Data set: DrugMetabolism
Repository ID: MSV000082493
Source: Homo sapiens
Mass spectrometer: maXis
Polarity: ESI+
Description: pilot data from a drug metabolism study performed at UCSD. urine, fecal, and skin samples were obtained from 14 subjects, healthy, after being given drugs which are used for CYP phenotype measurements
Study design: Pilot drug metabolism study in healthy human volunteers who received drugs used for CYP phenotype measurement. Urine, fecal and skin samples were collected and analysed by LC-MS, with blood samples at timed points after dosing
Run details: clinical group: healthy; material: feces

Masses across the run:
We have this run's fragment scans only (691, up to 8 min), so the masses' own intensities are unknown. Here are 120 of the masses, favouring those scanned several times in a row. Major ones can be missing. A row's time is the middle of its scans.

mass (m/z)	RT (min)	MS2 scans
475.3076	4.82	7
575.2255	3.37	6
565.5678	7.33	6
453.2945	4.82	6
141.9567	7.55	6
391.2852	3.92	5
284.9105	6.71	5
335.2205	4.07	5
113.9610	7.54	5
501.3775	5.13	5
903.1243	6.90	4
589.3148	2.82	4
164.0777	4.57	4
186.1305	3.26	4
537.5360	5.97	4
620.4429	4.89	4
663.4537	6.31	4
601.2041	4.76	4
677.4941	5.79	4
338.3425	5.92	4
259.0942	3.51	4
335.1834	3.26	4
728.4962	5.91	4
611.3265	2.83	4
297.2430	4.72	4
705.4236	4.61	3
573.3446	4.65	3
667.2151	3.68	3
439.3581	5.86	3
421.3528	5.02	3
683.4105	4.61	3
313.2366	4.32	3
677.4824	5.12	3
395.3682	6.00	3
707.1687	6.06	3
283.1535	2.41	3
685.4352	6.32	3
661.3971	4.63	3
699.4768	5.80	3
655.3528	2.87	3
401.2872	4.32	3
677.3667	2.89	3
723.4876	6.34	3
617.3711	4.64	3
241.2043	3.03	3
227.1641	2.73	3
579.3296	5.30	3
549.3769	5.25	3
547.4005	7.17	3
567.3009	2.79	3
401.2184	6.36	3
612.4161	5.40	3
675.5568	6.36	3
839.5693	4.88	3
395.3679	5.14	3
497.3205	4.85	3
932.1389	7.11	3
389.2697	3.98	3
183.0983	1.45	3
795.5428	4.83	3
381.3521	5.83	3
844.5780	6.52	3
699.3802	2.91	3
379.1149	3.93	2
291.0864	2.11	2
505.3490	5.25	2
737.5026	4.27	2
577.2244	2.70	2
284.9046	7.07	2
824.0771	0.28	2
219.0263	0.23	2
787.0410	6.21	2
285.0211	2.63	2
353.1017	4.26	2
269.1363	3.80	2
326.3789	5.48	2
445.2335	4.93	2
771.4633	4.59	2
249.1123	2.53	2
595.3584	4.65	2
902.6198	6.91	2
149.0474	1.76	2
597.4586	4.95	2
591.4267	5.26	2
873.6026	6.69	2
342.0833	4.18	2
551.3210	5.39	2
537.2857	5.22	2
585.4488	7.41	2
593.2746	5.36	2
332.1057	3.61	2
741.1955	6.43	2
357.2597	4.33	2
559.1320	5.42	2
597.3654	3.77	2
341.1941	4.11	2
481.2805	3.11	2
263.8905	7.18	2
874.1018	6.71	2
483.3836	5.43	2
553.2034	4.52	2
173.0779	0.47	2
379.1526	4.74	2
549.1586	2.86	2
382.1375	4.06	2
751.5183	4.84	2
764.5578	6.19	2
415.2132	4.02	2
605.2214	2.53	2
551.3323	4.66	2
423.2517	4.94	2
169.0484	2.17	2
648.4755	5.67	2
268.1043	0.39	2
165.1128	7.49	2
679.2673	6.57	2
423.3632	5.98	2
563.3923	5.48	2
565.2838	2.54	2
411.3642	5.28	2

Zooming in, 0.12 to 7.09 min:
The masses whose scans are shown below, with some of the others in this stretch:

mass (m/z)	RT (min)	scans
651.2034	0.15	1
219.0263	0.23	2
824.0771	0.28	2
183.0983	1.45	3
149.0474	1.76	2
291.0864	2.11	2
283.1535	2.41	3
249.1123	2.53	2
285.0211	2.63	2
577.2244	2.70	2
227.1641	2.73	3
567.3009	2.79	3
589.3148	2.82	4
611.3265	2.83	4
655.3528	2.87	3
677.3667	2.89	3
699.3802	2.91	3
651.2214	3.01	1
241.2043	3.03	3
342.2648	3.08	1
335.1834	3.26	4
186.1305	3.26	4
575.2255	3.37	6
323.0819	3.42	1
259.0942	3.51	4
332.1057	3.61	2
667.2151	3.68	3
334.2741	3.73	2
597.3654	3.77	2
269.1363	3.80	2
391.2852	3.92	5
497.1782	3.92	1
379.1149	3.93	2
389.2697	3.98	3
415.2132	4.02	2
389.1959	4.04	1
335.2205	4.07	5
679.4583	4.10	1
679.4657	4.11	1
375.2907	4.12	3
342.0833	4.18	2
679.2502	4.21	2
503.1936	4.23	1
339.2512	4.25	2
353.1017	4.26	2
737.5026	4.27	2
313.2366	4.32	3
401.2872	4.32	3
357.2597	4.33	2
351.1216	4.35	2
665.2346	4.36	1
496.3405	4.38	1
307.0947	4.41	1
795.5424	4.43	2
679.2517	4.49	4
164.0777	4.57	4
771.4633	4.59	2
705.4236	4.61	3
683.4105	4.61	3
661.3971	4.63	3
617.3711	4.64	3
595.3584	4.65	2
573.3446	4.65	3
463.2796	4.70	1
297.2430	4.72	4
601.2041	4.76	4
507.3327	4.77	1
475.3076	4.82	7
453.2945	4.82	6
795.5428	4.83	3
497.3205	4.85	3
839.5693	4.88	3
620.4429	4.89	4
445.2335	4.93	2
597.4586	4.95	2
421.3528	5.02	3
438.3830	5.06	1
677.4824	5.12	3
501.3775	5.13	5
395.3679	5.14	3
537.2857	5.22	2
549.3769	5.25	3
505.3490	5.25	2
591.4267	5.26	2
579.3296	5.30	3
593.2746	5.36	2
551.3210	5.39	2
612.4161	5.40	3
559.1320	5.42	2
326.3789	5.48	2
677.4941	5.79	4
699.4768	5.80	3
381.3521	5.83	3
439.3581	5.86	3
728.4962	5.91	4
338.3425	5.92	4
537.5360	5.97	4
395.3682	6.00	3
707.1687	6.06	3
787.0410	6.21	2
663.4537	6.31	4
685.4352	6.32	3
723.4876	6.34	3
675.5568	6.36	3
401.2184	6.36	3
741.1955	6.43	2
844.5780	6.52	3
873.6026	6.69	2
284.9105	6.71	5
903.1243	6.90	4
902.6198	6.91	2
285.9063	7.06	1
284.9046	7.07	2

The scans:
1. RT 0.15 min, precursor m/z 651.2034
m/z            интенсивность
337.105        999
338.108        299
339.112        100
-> Candidate ion formulas, none certain: C34H35O13+, score 0.10. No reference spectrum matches.

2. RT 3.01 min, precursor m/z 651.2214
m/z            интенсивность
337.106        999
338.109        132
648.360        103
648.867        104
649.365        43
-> Tentative composition C36H36NaO10+.

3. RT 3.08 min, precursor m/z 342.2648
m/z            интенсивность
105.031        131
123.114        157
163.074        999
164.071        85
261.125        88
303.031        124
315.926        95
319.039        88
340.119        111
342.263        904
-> Candidate ion formulas, none certain: C19H36NO4+, score 0.09. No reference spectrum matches.

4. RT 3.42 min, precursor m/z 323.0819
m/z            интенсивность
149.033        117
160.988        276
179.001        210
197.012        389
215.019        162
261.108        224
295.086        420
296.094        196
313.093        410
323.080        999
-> Losses from the precursor: CO to 295.086. No formula scored well. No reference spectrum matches.

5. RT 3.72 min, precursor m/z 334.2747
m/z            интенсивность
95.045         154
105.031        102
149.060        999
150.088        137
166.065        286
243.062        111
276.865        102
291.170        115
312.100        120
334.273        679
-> Candidate ion formulas, none certain: C21H36NO2+, score 0.12. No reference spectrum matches.

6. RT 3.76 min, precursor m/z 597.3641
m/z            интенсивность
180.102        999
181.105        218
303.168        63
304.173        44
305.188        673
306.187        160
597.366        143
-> Tentatively Stercobilinogen, CCC1C(=O)NC(Cc2[nH]c(Cc3[nH]c(CC4NC(=O)C(C)C4CC)c(C)c3CCC(=O)O)c(CCC(=O)O)c2C)C1C (C33H48N4O6, [M+H]+). Class: Tetrapyrroles and derivatives.
Annotated peaks:
180.102 C10H14NO2+
303.168 C17H23N2O3+
304.173 C14H26NO6+
305.188 C22H25O+
306.187 C14H28NO6+
597.366 C33H49N4O6+ (precursor)
Chance of each structure for C33H48N4O6 [M+H]+:
70% Stercobilinogen, CCC1C(=O)NC(Cc2[nH]c(Cc3[nH]c(CC4NC(=O)C(C)C4CC)c(C)c3CCC(=O)O)c(CCC(=O)O)c2C)C1C
30% something else

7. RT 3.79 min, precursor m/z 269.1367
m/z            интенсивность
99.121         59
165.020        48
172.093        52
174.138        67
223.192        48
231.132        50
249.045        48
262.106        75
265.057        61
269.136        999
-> Tentative composition C14H21O5+. This scan alone may not settle the call.

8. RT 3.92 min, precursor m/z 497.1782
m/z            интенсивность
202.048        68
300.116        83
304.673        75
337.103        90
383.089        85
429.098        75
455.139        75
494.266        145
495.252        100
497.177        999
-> The ion is C25H30NaO9+. This scan alone may not settle the call.

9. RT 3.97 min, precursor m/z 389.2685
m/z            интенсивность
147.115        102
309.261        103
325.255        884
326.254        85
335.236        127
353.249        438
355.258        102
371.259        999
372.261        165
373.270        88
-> The ion is C24H37O4+. This scan alone may not settle the call.
Annotated peaks:
147.115 C11H15+
335.236 C24H31O+ loss of 3 H2O
353.249 C24H33O2+ loss of 2 H2O
371.259 C24H35O3+ loss of H2O
Chance of each structure for C24H36O4 [M+H]+:
20% 3,12-Diketocholanic acid, CC(CCC(=O)O)C1CCC2C3CCC4CC(=O)CCC4(C)C3CC(=O)C12C
3% 3alpha-Hydroxy-15-oxo-5beta-chol-8-en-24-oic Acid, CC(CCC(=O)O)C1CC(=O)C2C3=C(CCC21C)C1(C)CCC(O)CC1CC3
3% 9(11),(5beta)-Cholenic acid-3alpha-ol-12-one, CC(CCC(=O)O)C1CCC2C3CCC4CC(O)CCC4(C)C3=CC(=O)C12C
74% something else

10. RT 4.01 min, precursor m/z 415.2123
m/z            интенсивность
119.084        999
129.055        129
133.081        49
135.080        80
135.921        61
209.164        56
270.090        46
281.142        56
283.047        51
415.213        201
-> The ion is C24H31O6+. This scan alone may not settle the call.
Annotated peaks:
119.084 C9H11+
129.055 C6H9O3+
135.080 C9H11O+
415.213 C24H31O6+ (precursor)

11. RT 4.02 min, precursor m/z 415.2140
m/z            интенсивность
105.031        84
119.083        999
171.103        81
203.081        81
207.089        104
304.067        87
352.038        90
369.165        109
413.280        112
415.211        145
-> The ion is C24H31O6+. This scan alone may not settle the call.
Annotated peaks:
119.083 C9H11+
369.165 C22H25O5+ loss of C2H6O
415.211 C24H31O6+ (precursor)

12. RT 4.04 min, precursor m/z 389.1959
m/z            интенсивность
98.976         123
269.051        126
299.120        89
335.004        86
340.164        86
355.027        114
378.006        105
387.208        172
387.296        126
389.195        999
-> Tentative composition C20H30NaO6+. This scan alone may not settle the call.

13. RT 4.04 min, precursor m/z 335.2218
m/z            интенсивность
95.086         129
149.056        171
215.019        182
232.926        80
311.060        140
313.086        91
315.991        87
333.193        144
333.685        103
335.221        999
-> Tentative composition C18H32NaO4+. This scan alone may not settle the call.

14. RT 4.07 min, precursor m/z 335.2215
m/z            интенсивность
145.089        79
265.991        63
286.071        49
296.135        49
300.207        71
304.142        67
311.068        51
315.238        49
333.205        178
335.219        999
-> Tentative composition C18H32NaO4+. This scan alone may not settle the call.

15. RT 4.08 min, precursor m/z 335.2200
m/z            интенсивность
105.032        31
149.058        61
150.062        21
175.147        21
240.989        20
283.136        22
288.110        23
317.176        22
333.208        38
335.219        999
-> Tentative composition C18H32NaO4+. This scan alone may not settle the call.

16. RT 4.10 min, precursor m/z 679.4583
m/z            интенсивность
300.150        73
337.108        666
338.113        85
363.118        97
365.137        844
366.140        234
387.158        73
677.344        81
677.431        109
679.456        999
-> Tentative composition C33H68NaO12+. This ion alone may not settle the call.

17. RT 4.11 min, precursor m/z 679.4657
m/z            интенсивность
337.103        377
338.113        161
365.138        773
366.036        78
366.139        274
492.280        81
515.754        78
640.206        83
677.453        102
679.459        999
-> Tentative composition C33H68NaO12+. This ion alone may not settle the call.

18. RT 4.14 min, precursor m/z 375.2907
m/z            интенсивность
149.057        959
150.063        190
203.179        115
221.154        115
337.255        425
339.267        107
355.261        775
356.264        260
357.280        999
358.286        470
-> Tentative composition C24H39O3+.

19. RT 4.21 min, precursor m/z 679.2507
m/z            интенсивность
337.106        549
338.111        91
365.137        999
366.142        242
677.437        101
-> Tentative composition C38H40NaO10+. This ion alone may not settle the call.

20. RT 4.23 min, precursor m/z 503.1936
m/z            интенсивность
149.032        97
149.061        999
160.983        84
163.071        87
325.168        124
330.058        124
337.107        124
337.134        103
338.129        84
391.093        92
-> The ion is C26H31O10+. This scan alone may not settle the call.

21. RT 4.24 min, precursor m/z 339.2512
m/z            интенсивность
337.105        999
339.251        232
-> Tentative composition C18H36NaO4+. This scan alone may not settle the call. Some main peaks are unassigned, so the spectrum may be mixed.

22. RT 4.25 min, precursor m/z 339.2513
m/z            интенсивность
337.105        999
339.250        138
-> Tentative composition C18H36NaO4+. Some main peaks are unassigned, so the spectrum may be mixed.

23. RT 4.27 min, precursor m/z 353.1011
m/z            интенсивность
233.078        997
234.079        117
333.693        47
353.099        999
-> Ion C18H18NaO6+, likely [M+Na]+ of C18H18O6; structure open. This scan alone may not settle the call.
Chance of each structure for C18H18O6 [M+Na]+:
18% O=C(OCCOCCOC(=O)c1ccccc1O)c1ccccc1 (in silico)
82% something else

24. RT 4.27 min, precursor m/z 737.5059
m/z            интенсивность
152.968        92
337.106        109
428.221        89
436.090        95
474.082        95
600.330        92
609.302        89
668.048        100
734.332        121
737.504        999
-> Tentative composition C36H74NaO13+. This ion alone may not settle the call.

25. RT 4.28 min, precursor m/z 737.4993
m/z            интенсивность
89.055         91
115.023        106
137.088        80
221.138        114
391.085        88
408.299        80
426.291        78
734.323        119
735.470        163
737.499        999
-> Tentative composition C36H74NaO13+. This ion alone may not settle the call.

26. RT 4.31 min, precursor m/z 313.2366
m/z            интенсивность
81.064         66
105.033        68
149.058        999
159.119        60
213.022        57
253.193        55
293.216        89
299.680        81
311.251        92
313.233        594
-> Ion C18H33O4+, likely [M+H]+ of C18H32O4; structure open. This scan alone may not settle the call.
Annotated peaks:
105.033 C7H5O+
149.058 C9H9O2+
313.233 C18H33O4+ (precursor)

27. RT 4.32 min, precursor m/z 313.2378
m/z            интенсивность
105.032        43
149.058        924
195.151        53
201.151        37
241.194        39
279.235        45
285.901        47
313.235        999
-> Ion C18H33O4+, likely [M+H]+ of C18H32O4; structure open. This scan alone may not settle the call.
Annotated peaks:
105.032 C7H5O+
149.058 C9H9O2+
241.194 C18H25+
313.235 C18H33O4+ (precursor)

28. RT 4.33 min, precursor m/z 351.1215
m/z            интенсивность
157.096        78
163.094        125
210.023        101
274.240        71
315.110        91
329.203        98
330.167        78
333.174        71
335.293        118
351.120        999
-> The ion is C19H20NaO5+. This ion alone may not settle the call.

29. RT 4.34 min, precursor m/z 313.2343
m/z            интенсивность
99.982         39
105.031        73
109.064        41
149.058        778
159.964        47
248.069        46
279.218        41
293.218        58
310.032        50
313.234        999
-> Ion C18H33O4+, likely [M+H]+ of C18H32O4; structure open. This scan alone may not settle the call.
Annotated peaks:
109.064 C7H9O+
149.058 C9H9O2+
313.234 C18H33O4+ (precursor)

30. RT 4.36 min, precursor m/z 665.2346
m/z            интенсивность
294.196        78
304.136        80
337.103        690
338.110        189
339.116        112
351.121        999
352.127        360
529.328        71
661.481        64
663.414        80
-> No formula scored well. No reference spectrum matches.

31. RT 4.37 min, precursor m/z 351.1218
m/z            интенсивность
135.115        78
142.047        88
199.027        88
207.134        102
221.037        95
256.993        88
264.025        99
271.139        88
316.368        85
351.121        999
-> The ion is C19H20NaO5+. This ion alone may not settle the call.

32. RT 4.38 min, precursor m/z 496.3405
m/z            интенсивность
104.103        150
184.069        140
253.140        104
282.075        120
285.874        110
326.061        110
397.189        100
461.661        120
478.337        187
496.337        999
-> Tentative composition C24H51NO7P+.

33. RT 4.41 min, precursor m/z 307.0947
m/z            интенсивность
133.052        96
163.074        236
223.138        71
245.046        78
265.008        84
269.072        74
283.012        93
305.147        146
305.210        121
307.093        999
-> Tentative composition C17H16NaO4+. This scan alone may not settle the call.

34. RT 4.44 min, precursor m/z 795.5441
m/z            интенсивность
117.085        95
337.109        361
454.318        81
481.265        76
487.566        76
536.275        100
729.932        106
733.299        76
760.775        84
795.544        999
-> Tentative composition C39H80NaO14+. This ion alone may not settle the call.

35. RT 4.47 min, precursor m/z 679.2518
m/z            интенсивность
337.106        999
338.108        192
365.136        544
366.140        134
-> Tentative composition C38H40NaO10+. This ion alone may not settle the call.

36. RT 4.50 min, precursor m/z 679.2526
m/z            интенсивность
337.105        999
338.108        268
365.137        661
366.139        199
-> Tentative composition C38H40NaO10+. This ion alone may not settle the call.

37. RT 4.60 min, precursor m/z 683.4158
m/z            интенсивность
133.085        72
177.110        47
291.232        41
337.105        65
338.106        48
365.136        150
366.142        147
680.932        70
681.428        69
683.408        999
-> Candidate ion formulas, none certain: C40H59O9+, score 0.17. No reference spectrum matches.

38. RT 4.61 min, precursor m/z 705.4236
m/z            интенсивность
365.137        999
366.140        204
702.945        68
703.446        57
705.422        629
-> Candidate ion formulas, none certain: C39H61O11+, score 0.19. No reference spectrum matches.

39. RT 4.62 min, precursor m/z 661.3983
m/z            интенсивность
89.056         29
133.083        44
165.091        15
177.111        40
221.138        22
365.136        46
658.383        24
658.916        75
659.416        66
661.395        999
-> Tentative composition C30H61O15+.

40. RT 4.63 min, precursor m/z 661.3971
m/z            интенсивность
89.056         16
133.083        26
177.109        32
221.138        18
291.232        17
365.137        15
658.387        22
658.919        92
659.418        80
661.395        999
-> Tentative composition C30H61O15+.

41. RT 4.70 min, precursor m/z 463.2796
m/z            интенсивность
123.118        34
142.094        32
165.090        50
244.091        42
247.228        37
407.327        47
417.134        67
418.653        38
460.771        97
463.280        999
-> Fragments with one fitting formula: 123.118 C9H15+. No formula scored well. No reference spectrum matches.

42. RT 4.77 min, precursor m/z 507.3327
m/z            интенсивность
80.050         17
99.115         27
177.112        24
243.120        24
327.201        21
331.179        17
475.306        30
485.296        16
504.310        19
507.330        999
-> Tentative composition C27H48NaO7+. This ion alone may not settle the call.

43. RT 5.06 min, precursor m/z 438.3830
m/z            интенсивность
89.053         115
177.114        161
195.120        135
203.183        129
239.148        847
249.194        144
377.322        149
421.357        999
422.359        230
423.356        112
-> Tentative composition C23H52NO6+. This scan alone may not settle the call.

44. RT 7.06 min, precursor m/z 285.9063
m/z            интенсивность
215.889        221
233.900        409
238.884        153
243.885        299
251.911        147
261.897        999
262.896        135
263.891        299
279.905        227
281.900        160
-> Likely inorganic or metal-containing ion.

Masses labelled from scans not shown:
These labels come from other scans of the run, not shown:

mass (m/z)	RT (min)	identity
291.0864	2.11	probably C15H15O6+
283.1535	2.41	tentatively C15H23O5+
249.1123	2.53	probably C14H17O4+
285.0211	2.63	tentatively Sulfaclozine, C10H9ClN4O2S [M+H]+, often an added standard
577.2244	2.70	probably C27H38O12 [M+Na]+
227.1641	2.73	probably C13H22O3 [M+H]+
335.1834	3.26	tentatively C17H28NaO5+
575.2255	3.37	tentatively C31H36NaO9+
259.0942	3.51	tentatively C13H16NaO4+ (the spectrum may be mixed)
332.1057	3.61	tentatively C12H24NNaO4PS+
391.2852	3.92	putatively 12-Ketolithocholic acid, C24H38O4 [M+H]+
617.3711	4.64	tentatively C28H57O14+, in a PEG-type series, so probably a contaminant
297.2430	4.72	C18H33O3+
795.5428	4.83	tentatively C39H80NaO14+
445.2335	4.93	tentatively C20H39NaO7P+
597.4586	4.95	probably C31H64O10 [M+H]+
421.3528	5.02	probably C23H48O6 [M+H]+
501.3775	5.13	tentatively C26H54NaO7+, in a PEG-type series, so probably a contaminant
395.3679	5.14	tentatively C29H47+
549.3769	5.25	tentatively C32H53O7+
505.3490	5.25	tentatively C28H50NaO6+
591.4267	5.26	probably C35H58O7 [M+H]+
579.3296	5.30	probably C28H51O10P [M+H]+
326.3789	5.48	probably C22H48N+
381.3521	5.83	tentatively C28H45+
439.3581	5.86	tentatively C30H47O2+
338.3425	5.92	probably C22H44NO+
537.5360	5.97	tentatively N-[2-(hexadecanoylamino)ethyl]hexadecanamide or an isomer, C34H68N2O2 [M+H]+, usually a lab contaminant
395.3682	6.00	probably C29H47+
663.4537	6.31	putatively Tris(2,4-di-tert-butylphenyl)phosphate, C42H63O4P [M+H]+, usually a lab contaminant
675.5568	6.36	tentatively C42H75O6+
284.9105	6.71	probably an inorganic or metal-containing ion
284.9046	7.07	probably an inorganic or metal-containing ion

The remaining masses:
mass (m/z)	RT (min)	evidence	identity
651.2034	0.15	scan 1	not assigned
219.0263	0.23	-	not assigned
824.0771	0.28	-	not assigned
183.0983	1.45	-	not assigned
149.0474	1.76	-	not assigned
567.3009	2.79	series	likely a PEG-type polymer or detergent, one of a series 44.026 Da apart in neutral mass
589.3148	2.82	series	likely a PEG-type polymer or detergent, one of a series 44.026 Da apart in neutral mass
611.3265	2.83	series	likely a PEG-type polymer or detergent, one of a series 44.026 Da apart in neutral mass
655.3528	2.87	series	likely a PEG-type polymer or detergent, one of a series 44.026 Da apart in neutral mass
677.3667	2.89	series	likely a PEG-type polymer or detergent, one of a series 44.026 Da apart in neutral mass
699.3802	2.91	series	likely a PEG-type polymer or detergent, one of a series 44.026 Da apart in neutral mass
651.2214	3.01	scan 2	tentatively C36H36NaO10+
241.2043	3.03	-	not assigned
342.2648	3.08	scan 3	not assigned
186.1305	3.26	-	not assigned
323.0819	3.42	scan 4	not assigned
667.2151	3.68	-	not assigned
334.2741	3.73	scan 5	not assigned
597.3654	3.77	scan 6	tentatively Stercobilinogen, C33H48N4O6 [M+H]+
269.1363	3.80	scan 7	tentatively C14H21O5+
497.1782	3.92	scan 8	probably C25H30NaO9+
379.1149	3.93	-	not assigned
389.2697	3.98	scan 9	probably C24H37O4+
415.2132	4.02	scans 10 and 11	probably C24H31O6+
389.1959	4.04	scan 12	tentatively C20H30NaO6+
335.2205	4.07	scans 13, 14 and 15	tentatively C18H32NaO4+
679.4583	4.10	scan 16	tentatively C33H68NaO12+
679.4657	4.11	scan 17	tentatively C33H68NaO12+
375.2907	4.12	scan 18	tentatively C24H39O3+
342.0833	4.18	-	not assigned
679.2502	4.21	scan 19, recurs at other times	tentatively C38H40NaO10+ (perhaps background, or a peak's tail)
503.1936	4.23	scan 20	probably C26H31O10+
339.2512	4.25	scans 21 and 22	tentatively C18H36NaO4+ (the spectrum may be mixed)
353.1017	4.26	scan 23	probably C18H18O6 [M+Na]+
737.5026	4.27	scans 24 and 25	tentatively C36H74NaO13+
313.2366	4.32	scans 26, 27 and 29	probably C18H32O4 [M+H]+
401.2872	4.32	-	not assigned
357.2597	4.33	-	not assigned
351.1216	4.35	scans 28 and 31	probably C19H20NaO5+
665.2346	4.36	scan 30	not assigned
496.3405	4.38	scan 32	tentatively C24H51NO7P+
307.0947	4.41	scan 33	tentatively C17H16NaO4+
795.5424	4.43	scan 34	tentatively C39H80NaO14+
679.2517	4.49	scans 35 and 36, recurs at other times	tentatively C38H40NaO10+ (perhaps background, or a peak's tail)
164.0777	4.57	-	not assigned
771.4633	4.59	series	likely a PEG-type polymer or detergent, one of a series 44.026 Da apart in neutral mass
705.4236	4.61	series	likely a PEG-type polymer or detergent, one of a series 44.026 Da apart in neutral mass
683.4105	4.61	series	likely a PEG-type polymer or detergent, one of a series 44.026 Da apart in neutral mass
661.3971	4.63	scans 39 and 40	tentatively C30H61O15+, in a PEG-type series, so probably a contaminant
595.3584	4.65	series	likely a PEG-type polymer or detergent, one of a series 44.026 Da apart in neutral mass
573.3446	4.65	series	likely a PEG-type polymer or detergent, one of a series 44.026 Da apart in neutral mass
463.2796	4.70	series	likely a PEG-type polymer or detergent, one of a series 44.026 Da apart in neutral mass
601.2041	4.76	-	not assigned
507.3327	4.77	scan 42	tentatively C27H48NaO7+
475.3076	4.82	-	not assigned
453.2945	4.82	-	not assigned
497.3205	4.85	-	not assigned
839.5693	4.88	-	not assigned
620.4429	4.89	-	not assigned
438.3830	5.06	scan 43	tentatively C23H52NO6+
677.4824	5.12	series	likely a PEG-type polymer or detergent, one of a series 44.026 Da apart in neutral mass
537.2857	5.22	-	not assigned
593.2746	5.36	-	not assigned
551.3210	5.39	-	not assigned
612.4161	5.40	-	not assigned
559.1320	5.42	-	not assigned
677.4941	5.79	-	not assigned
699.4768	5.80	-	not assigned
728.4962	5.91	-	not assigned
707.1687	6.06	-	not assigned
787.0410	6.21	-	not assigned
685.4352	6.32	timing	probably [M+Na]+ of the molecule that gives 663.4537 (putatively Tris(2,4-di-tert-butylphenyl)phosphate), usually a lab contaminant
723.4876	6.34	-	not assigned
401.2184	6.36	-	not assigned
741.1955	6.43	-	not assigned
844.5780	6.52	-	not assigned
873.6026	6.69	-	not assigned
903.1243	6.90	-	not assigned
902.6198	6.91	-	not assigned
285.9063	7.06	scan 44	probably an inorganic or metal-containing ion

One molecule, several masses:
- At 6.31 min, 2 masses probably come from one molecule, putatively Tris(2,4-di-tert-butylphenyl)phosphate (C42H63O4P), usually a lab contaminant: 663.4537 [M+H]+ and 685.4352 [M+Na]+.